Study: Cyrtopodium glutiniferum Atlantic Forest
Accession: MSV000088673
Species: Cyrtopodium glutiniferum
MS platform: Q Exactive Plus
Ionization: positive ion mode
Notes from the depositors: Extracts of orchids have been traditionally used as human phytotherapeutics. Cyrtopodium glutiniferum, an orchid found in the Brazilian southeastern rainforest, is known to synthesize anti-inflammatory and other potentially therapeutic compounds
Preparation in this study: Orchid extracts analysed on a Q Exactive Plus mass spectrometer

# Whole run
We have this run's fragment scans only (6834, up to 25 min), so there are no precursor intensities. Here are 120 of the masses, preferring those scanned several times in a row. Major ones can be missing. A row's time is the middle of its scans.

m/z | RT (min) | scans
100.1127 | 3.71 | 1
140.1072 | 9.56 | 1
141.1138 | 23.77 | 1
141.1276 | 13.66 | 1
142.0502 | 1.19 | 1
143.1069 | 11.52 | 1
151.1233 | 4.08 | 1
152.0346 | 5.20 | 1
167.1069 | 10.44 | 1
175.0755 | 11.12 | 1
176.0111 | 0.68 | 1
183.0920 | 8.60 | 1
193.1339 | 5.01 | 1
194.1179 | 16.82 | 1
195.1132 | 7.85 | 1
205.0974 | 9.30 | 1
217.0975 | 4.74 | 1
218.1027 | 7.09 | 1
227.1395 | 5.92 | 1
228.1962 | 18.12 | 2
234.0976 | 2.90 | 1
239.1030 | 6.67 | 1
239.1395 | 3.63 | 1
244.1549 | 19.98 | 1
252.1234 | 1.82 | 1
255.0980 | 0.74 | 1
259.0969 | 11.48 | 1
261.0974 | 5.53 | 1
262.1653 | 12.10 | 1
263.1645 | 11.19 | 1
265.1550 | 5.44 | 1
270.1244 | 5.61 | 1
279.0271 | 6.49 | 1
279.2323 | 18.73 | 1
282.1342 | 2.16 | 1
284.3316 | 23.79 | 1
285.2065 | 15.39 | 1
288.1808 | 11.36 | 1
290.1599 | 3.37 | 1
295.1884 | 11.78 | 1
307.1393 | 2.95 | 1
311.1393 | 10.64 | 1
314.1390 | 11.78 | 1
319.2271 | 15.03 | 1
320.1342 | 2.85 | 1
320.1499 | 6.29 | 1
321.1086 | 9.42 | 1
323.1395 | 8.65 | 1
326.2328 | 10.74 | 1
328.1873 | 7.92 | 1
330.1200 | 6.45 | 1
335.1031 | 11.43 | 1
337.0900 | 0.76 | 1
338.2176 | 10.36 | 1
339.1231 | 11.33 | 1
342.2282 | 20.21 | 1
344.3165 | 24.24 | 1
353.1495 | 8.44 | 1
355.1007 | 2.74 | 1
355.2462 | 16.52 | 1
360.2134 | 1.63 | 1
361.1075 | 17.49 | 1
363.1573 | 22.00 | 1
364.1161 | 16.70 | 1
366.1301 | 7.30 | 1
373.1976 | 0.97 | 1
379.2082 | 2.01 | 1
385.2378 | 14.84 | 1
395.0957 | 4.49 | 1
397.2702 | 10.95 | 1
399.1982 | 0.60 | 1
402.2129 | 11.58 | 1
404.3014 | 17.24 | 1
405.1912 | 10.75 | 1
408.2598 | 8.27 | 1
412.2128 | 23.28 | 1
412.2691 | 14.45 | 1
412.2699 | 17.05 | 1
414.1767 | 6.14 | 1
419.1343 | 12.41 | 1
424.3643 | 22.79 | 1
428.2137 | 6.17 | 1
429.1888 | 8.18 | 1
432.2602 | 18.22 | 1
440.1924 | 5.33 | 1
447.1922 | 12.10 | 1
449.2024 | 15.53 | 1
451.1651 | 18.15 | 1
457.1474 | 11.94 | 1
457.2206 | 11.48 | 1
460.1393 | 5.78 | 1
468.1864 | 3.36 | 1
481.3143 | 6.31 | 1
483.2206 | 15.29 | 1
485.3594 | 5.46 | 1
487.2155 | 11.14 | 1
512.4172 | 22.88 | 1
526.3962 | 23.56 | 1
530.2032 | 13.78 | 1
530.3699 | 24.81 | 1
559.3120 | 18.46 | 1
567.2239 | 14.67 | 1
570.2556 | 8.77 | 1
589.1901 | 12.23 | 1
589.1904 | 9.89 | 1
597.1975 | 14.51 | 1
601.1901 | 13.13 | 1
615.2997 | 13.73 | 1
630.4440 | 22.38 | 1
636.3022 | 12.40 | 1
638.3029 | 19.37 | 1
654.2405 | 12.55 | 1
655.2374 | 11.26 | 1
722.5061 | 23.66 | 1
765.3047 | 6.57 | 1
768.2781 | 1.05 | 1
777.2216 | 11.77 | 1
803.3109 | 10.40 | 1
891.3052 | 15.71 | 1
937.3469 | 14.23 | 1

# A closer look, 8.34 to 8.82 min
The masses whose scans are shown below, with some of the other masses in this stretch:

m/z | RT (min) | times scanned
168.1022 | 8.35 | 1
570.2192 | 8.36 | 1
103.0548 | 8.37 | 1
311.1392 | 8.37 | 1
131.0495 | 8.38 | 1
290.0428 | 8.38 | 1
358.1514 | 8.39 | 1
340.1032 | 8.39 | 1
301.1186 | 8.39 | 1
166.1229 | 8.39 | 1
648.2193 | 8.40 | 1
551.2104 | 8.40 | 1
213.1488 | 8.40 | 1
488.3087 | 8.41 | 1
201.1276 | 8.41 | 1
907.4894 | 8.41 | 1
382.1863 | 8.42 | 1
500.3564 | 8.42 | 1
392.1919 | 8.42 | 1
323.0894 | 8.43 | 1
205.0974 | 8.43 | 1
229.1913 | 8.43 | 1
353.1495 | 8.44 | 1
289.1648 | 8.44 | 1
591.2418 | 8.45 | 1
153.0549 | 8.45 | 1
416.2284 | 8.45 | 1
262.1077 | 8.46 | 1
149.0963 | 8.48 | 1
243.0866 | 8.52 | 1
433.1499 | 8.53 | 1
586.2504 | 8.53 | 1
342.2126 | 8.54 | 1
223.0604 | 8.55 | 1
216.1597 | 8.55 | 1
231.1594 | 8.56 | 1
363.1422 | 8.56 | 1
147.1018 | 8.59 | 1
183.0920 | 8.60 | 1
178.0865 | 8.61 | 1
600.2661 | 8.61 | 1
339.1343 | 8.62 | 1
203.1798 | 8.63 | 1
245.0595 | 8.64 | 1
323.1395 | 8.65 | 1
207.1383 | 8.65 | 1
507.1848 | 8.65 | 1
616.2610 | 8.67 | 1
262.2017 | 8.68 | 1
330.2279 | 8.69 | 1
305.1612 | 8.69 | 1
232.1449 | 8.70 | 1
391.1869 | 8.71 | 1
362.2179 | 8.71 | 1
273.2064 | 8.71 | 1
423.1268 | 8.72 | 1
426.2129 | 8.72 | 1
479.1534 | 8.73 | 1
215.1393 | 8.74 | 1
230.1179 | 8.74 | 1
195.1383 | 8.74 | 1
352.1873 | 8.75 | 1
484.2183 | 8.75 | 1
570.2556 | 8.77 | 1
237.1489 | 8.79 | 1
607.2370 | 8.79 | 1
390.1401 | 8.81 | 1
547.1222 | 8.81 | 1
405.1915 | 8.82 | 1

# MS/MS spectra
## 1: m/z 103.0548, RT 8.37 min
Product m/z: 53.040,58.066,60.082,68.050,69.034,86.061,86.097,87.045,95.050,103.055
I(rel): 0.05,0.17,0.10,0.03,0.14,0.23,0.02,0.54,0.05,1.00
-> Ion formula C8H7+; adduct and structure open. Possibly formed in the source. Some main peaks are unassigned, so the spectrum may be mixed.

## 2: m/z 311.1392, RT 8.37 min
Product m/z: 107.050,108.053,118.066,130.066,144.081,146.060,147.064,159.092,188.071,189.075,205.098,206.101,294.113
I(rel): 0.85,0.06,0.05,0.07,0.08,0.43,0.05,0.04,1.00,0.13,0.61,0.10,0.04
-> C18H18N2O3, [M+H]+, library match (level 2). SMILES O=C(O)C(Cc1c[nH]c2ccccc12)NCc1ccccc1O.
Fragment ions:
107.050: C7H7O+ (piece *Cc1ccccc1O)
118.066: C8H8N+ (piece *c1c[nH]c2ccccc12)
130.066: C9H8N+ indolylmethyl (quinolinium)
144.081: C10H10N+
146.060: C9H8NO+
159.092: C10H11N2+ tryptophan immonium
188.071: C11H10NO2+ (piece *C(Cc1c[nH]c2ccccc12)C(=O)O)
205.098: C11H13N2O2+ (piece *NC(Cc1c[nH]c2ccccc12)C(=O)O)

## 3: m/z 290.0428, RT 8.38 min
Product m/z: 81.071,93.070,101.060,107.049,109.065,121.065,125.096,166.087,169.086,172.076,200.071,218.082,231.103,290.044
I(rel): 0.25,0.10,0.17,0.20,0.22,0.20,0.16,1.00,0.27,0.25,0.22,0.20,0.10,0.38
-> [M+K]+ of C12H13NO5; best candidate, uncertain: n-carboxyacetyl-d-phenylalanine, O=C(O)CC(=O)NC(Cc1ccccc1)C(=O)O. Another ion of the same compound would help confirm this. Estimated probability 0.64.
Fragment ions:
81.071: C6H9+
93.070: C7H9+
101.060: C5H9O2+
107.049: C7H7O+
109.065: C7H9O+
121.065: C8H9O+
166.087: C9H12NO2+
169.086: C9H13O3+
172.076: C11H10NO+
200.071: C12H10NO2+
290.044: precursor

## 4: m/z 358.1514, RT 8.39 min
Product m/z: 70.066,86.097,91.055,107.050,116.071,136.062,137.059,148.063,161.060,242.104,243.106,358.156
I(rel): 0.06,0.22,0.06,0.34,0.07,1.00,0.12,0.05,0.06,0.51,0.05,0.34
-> Tentatively OCC1OC(n2cnc3c(NCc4ccc(O)cc4)ncnc32)CC1O or a related isomer (C17H19N5O4, [M+H]+). Estimated probability 0.51. Likely class: Purine nucleosides.
Fragment ions:
70.066: C4H8N+
86.097: C5H12N+
91.055: C7H7+
107.050: C7H7O+
116.071: C5H10NO2+
136.062: C5H6N5+
137.059: C6H7N3O+•
148.063: C6H6N5+
161.060: C10H9O2+
242.104: C12H12N5O+
358.156: precursor

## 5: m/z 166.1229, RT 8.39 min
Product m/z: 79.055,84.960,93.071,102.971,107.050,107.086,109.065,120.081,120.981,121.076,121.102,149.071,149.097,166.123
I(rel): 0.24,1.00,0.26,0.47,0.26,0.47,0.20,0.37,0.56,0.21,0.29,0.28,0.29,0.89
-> Ion formula C10H16NO+; adduct and structure open.

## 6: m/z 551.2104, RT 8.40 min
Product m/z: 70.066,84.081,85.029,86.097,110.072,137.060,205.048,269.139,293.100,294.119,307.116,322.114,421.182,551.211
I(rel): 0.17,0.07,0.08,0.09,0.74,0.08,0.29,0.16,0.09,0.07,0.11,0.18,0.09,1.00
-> By mass alone: 137.060 C8H9O2+, 110.072 C5H8N3+, 86.097 C5H12N+, 85.029 C4H5O2+, 84.081 C5H10N+, 70.066 C4H8N+. Possible markers: 110.072 (histidine immonium), 70.066 (proline immonium).

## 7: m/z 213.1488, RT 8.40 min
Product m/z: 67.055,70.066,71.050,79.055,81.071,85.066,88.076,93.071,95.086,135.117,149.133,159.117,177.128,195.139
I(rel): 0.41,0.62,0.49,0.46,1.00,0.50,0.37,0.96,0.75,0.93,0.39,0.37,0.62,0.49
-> Losses from the precursor: H2O to 195.139, 2 H2O to 177.128, 3 H2O to 159.117, CH2O2 + H2O to 149.133. By mass alone: 149.133 C11H17+, 135.117 C10H15+, 95.086 C7H11+, 93.071 C7H9+, 85.066 C5H9O+, 81.071 C6H9+, 79.055 C6H7+, 71.050 C4H7O+.

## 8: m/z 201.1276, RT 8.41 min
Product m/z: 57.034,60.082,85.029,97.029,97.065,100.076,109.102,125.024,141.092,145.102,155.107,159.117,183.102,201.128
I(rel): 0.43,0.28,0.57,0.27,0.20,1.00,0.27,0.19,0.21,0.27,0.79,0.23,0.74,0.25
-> Ion formula C14H17O+; adduct and structure open. Another ion of the same compound would help confirm this. Some main peaks are unassigned, so the spectrum may be mixed.

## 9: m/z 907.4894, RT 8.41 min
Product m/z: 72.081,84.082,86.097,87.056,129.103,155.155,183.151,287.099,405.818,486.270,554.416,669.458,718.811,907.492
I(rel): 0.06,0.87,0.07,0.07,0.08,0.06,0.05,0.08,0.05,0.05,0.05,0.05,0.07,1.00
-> Ion formula probably C41H67N10O13+. Estimated probability 0.63.
Fragment ions:
72.081: C4H10N+
84.082: C5H10N+
86.097: C5H12N+
87.056: C3H7N2O+
129.103: C6H13N2O+
155.155: C9H19N2+
287.099: C9H19O10+
486.270: C20H36N7O7+
907.492: precursor

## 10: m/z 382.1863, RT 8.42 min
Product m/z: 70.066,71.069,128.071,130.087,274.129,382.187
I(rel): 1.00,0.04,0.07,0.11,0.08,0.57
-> Likely formula C19H27NO7 ([M+H]+, ion C19H28NO7+). Estimated probability 0.87.
Possible structures for C19H27NO7 [M+H]+ (probability):
O=C(CC1CCCN1)OCC1OC(OCc2ccccc2)C(O)C(O)C1O (in silico): 0.14
something else: 0.86
Fragment ions:
70.066: C4H8N+
128.071: C6H10NO2+
130.087: C6H12NO2+
274.129: C12H20NO6+
382.187: precursor

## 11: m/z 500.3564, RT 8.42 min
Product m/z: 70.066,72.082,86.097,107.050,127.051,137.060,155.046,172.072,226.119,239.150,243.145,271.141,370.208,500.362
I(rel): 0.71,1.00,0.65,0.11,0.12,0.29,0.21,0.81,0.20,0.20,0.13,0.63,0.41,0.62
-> By mass alone: 172.072 C6H10N3O3+, 155.046 C6H7N2O3+, 127.051 C5H7N2O2+, 107.050 C7H7O+, 86.097 C5H12N+, 72.082 C4H10N+. Possible markers: 86.097 (leucine or isoleucine immonium).

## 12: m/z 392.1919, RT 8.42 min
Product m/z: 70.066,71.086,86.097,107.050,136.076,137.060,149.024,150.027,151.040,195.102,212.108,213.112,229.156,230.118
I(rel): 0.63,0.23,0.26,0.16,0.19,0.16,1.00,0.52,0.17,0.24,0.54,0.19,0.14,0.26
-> By mass alone: 136.076 C8H10NO+, 107.050 C7H7O+, 86.097 C5H12N+, 71.086 C5H11+, 70.066 C4H8N+. Possible markers: 136.076 (tyrosine immonium), 86.097 (leucine or isoleucine immonium), 70.066 (proline immonium).

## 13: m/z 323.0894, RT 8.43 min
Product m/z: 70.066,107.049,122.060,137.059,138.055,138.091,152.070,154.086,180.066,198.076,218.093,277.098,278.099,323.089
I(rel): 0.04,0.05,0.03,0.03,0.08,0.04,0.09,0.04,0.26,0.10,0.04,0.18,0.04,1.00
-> By mass alone: 107.049 C7H7O+, 70.066 C4H8N+. Possible markers: 70.066 (proline immonium).

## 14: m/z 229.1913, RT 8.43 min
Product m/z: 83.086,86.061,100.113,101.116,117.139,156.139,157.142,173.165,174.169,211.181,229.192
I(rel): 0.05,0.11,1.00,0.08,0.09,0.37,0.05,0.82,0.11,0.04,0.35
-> Likely N-[6-(propanoylamino)hexyl]propanamide, CCC(=O)NCCCCCCNC(=O)CC (C12H24N2O2, [M+H]+). Estimated probability 0.72. Likely class: Carboxylic acids and derivatives.
Possible structures for C12H24N2O2 [M+H]+ (probability):
N-[6-(propanoylamino)hexyl]propanamide, CCC(=O)NCCCCCCNC(=O)CC: 0.72
something else: 0.28
Fragment ions:
83.086: C6H11+
86.061: C4H8NO+ (piece *CNC(=O)CC)
100.113: C6H14N+
117.139: C6H17N2+
156.139: C9H18NO+ (piece *CCCCCCNC(=O)CC)
173.165: C9H21N2O+ (piece *NCCCCCCNC(=O)CC)
211.181: C12H23N2O+ loss of H2O
229.192: precursor

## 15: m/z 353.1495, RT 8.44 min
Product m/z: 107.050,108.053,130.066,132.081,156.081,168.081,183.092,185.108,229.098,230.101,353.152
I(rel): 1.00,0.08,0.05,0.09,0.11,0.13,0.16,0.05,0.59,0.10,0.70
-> Formula candidates: C20H21N2O4+, score 0.72; C12H25N4O6S+, score 0.18. If right, neutral C20H20N2O4, [M+H]+. If C20H21N2O4+: assigned ions: 229.098 C13H13N2O2+, 185.108 C12H13N2+, 183.092 C12H11N2+, 168.081 C12H10N+, 156.081 C11H10N+, 132.081 C9H10N+, 130.066 C9H8N+, 107.050 C7H7O+.

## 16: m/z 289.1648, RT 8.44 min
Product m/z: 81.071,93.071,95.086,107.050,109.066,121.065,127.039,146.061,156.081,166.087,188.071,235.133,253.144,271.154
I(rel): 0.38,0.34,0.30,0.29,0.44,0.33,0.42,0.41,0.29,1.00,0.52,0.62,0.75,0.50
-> Ion formula probably C14H25O6+. Estimated probability 0.88.
Fragment ions:
81.071: C6H9+
93.071: C7H9+
95.086: C7H11+
107.050: C7H7O+
109.066: C7H9O+
121.065: C8H9O+
127.039: C6H7O3+
235.133: C14H19O3+ loss of 3 H2O
253.144: C14H21O4+ loss of 2 H2O

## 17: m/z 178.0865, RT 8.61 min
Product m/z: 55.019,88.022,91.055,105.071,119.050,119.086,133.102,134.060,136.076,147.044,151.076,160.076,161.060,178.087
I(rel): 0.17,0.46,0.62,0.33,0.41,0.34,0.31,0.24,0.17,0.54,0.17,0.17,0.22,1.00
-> Ion formula C10H12NO2+; adduct and structure open. Estimated probability 0.99.
Possible structures for C10H13NO3 [M+H-H2O]+ (probability):
Tyrosine methyl ester, COC(=O)C(N)Cc1ccc(O)cc1: 0.04
N-Methyltyrosine, CNC(Cc1ccc(O)cc1)C(=O)O: 0.04
N-Acetyldopamine, CC(=O)NCCc1ccc(O)c(O)c1: 0.03
something else: 0.89
Fragment ions:
55.019: C3H3O+
91.055: C7H7+ loss of C3H5NO2
105.071: C8H9+ loss of C2H3NO2
119.050: C8H7O+ loss of C2H5NO
119.086: C9H11+ loss of CHNO2
134.060: C8H8NO+ loss of C2H4O
136.076: C8H10NO+ loss of C2H2O
147.044: C9H7O2+ loss of CH5N
151.076: C9H11O2+ loss of HCN
160.076: C10H10NO+ loss of H2O
161.060: C10H9O2+ loss of NH3
178.087: precursor

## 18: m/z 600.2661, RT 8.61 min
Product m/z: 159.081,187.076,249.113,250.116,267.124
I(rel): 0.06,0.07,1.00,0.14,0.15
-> [M+NH4]+ of Lyoniresinol 9'-glucoside (C28H38O13); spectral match. COc1cc(C2c3c(cc(OC)c(O)c3OC)CC(CO)C2COC2OC(CO)C(O)C(O)C2O)cc(OC)c1O Alternative with the same formula: COc1cc(C2c3cc(OC)c(OC4OC(CO)C(O)C(O)C4O)c(OC)c3CC(CO)C2CO)cc(OC)c1O.
Fragment ions:
159.081: C11H11O+
187.076: C12H11O2+
249.113: C14H17O4+
267.124: C14H19O5+

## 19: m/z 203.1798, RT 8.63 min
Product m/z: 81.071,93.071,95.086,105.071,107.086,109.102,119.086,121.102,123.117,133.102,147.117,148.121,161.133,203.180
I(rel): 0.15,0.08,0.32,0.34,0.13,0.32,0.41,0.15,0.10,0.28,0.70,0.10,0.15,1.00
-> Ion formula C15H23+; adduct and structure open. Estimated probability 1.00.
Fragment ions:
81.071: C6H9+
93.071: C7H9+
95.086: C7H11+
105.071: C8H9+ loss of C7H14
107.086: C8H11+ loss of C7H12
109.102: C8H13+ loss of C7H10
119.086: C9H11+ loss of C6H12
121.102: C9H13+ loss of C6H10
123.117: C9H15+ loss of C6H8
133.102: C10H13+ loss of C5H10
147.117: C11H15+ loss of C4H8
161.133: C12H17+ loss of C3H6
203.180: precursor

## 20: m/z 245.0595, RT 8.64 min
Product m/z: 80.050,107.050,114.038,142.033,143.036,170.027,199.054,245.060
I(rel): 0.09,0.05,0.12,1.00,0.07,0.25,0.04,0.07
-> Likely formula C9H12N2O4S ([M+H]+, ion C9H13N2O4S+). Estimated probability 0.86. Likely class: Carboxylic acids and derivatives.
Possible structures for C9H12N2O4S [M+H]+ (probability):
O=C(O)CNC(=O)C1CSC2CCC(=O)N21 (in silico): 0.11
something else: 0.89
Fragment ions:
80.050: C5H6N+
107.050: C7H7O+
114.038: C5H8NS+
142.033: C6H8NOS+
170.027: C7H8NO2S+ loss of C2H5NO2
199.054: C8H11N2O2S+ loss of CH2O2
245.060: precursor

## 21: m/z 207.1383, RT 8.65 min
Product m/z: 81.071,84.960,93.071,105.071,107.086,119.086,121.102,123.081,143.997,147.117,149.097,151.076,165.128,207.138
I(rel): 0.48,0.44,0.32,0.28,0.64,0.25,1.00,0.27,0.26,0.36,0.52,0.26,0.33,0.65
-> Ion formula C13H19O2+; adduct and structure open. Estimated probability 1.00.
Fragment ions:
81.071: C6H9+
93.071: C7H9+
105.071: C8H9+
107.086: C8H11+
119.086: C9H11+ loss of C4H8O2
121.102: C9H13+ loss of C4H6O2
123.081: C8H11O+ loss of C5H8O
147.117: C11H15+ loss of C2H4O2
149.097: C10H13O+ loss of C3H6O
151.076: C9H11O2+ loss of C4H8
165.128: C11H17O+ loss of C2H2O
207.138: precursor

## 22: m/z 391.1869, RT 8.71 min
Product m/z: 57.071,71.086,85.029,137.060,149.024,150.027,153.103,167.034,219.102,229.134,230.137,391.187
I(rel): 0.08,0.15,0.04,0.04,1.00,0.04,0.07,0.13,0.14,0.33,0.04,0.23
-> Ion formula probably C20H27N2O6+. This spectrum alone may not be enough to confirm it. Estimated probability 0.69.
Fragment ions:
57.071: C4H9+
71.086: C5H11+
85.029: C4H5O2+
137.060: C8H9O2+
149.024: C8H5O3+
153.103: C8H13N2O+
167.034: C8H7O4+
219.102: C13H15O3+
229.134: C14H17N2O+
391.187: precursor

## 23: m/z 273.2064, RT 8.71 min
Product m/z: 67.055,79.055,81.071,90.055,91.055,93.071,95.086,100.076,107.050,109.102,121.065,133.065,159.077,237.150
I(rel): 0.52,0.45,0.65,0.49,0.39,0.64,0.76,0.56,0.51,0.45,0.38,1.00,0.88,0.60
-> By mass alone: 109.102 C8H13+, 95.086 C7H11+, 81.071 C6H9+.

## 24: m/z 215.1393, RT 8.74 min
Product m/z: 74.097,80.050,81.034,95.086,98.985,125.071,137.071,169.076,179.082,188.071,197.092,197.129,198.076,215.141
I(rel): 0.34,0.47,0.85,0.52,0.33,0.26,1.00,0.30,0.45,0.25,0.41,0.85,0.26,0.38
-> Likely formula C10H18N2O3 ([M+H]+, ion C10H19N2O3+). Estimated probability 0.78.
Possible structures for C10H18N2O3 [M+H]+ (probability):
Dethiobiotin, CC1NC(=O)NC1CCCCCC(=O)O: 0.17
something else: 0.83
Fragment ions:
74.097: C4H12N+
80.050: C5H6N+
81.034: C5H5O+
95.086: C7H11+
125.071: C6H9N2O+ loss of C4H10O2
137.071: C7H9N2O+
197.129: C10H17N2O2+ loss of H2O
215.141: precursor

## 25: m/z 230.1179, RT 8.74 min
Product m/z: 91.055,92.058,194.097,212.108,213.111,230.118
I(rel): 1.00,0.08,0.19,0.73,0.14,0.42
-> Likely formula C14H15NO2 ([M+H]+, ion C14H16NO2+). Estimated probability 0.91.
Fragment ions:
91.055: C7H7+
194.097: C14H12N+ loss of 2 H2O
212.108: C14H14NO+ loss of H2O
230.118: precursor

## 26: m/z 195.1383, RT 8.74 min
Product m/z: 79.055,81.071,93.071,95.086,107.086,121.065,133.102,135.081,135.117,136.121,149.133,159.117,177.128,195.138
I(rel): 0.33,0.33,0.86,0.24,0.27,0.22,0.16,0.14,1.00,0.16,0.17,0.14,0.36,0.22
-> Ion formula C12H19O2+; adduct and structure open. Estimated probability 1.00.
Fragment ions:
79.055: C6H7+
81.071: C6H9+
93.071: C7H9+
95.086: C7H11+
107.086: C8H11+ loss of C4H8O2
121.065: C8H9O+ loss of C4H10O
133.102: C10H13+ loss of C2H6O2
135.081: C9H11O+ loss of C3H8O
135.117: C10H15+ loss of C2H4O2
149.133: C11H17+ loss of CH2O2
159.117: C12H15+ loss of 2 H2O
177.128: C12H17O+ loss of H2O
195.138: precursor

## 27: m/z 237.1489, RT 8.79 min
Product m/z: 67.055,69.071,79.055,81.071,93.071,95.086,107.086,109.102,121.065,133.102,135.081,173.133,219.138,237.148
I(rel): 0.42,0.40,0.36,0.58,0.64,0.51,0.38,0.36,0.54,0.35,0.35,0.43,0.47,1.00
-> Ion formula C14H21O3+; adduct and structure open. Estimated probability 1.00.
Fragment ions:
67.055: C5H7+
69.071: C5H9+
79.055: C6H7+
81.071: C6H9+
93.071: C7H9+
95.086: C7H11+
107.086: C8H11+
109.102: C8H13+
121.065: C8H9O+
133.102: C10H13+
135.081: C9H11O+
173.133: C13H17+ loss of CH2O2 + H2O
219.138: C14H19O2+ loss of H2O
237.148: precursor

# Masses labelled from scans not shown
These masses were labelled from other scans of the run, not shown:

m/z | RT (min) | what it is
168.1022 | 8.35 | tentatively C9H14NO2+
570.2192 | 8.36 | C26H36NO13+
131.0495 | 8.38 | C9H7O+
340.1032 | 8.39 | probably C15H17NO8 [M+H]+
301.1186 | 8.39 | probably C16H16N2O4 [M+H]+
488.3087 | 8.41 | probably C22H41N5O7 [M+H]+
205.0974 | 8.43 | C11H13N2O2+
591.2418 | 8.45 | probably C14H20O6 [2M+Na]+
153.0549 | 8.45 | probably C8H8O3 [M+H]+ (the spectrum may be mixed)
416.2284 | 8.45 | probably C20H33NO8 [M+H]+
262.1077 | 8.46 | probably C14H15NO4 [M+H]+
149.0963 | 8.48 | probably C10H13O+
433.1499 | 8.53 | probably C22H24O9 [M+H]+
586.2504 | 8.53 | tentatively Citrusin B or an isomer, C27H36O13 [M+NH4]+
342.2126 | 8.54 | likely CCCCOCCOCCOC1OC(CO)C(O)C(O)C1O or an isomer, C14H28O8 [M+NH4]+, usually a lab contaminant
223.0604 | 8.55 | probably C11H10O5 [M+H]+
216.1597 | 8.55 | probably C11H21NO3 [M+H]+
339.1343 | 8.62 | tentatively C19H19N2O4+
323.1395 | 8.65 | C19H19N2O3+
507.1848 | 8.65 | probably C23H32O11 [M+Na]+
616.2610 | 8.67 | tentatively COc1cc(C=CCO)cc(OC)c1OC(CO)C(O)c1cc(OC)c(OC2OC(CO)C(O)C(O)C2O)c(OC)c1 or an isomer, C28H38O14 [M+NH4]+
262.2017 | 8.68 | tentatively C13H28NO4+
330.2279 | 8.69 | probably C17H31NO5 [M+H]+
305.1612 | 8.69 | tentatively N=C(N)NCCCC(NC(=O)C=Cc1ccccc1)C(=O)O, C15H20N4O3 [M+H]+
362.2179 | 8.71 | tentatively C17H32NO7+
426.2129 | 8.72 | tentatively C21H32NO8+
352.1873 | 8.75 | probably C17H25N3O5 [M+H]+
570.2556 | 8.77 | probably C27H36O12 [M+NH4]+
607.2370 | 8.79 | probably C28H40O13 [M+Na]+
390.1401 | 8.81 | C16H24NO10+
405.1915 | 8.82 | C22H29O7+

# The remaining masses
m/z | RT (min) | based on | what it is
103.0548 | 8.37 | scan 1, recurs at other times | probably C8H7+ (the spectrum may be mixed) (perhaps background, or a peak's tail)
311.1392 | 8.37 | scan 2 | putatively O=C(O)C(Cc1c[nH]c2ccccc12)NCc1ccccc1O, C18H18N2O3 [M+H]+
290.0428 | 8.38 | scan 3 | tentatively n-carboxyacetyl-d-phenylalanine, C12H13NO5 [M+K]+
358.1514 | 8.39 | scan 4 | tentatively OCC1OC(n2cnc3c(NCc4ccc(O)cc4)ncnc32)CC1O or an isomer, C17H19N5O4 [M+H]+
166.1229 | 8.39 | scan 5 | probably C10H16NO+
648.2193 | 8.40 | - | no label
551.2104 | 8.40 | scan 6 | no label
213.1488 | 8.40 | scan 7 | no label
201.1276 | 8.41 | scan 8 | probably C14H17O+ (the spectrum may be mixed)
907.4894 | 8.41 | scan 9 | tentatively C41H67N10O13+
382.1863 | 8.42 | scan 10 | probably C19H27NO7 [M+H]+
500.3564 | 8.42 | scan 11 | no label
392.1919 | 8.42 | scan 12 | no label
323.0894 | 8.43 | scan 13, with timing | probably [M+K]+ of the molecule that gives 591.2418 (C14H20O6)
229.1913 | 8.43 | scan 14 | likely N-[6-(propanoylamino)hexyl]propanamide, C12H24N2O2 [M+H]+
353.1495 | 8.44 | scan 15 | no label
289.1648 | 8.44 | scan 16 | tentatively C14H25O6+
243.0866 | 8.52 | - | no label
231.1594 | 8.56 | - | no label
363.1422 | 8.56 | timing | probably [M+K]+ of the molecule that gives 342.2126 (likely CCCCOCCOCCOC1OC(CO)C(O)C(O)C1O or an isomer), usually a lab contaminant
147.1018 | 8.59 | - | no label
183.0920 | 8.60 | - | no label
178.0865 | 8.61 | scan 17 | C10H12NO2+
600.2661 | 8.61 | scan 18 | putatively Lyoniresinol 9'-glucoside or an isomer, C28H38O13 [M+NH4]+
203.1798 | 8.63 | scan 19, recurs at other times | C15H23+ (perhaps background, or a peak's tail)
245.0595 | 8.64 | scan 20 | probably C9H12N2O4S [M+H]+
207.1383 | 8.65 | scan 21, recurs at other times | C13H19O2+ (perhaps background, or a peak's tail)
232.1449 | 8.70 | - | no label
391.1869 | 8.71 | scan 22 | tentatively C20H27N2O6+
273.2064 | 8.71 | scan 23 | no label
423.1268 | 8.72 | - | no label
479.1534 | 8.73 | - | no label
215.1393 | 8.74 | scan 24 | probably C10H18N2O3 [M+H]+
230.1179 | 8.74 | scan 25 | probably C14H15NO2 [M+H]+
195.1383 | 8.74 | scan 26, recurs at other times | C12H19O2+ (perhaps background, or a peak's tail)
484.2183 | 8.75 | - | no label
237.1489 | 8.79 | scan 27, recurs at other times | C14H21O3+ (perhaps background, or a peak's tail)
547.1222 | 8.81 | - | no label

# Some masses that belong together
- At 8.45 min, 2 masses probably come from one molecule, C14H20O6: 591.2418 [2M+Na]+ and 323.0894 [M+K]+.
- At 8.54 min, 2 masses probably come from one molecule, likely CCCCOCCOCCOC1OC(CO)C(O)C(O)C1O or an isomer (C14H28O8), usually a lab contaminant: 342.2126 [M+NH4]+ and 363.1422 [M+K]+.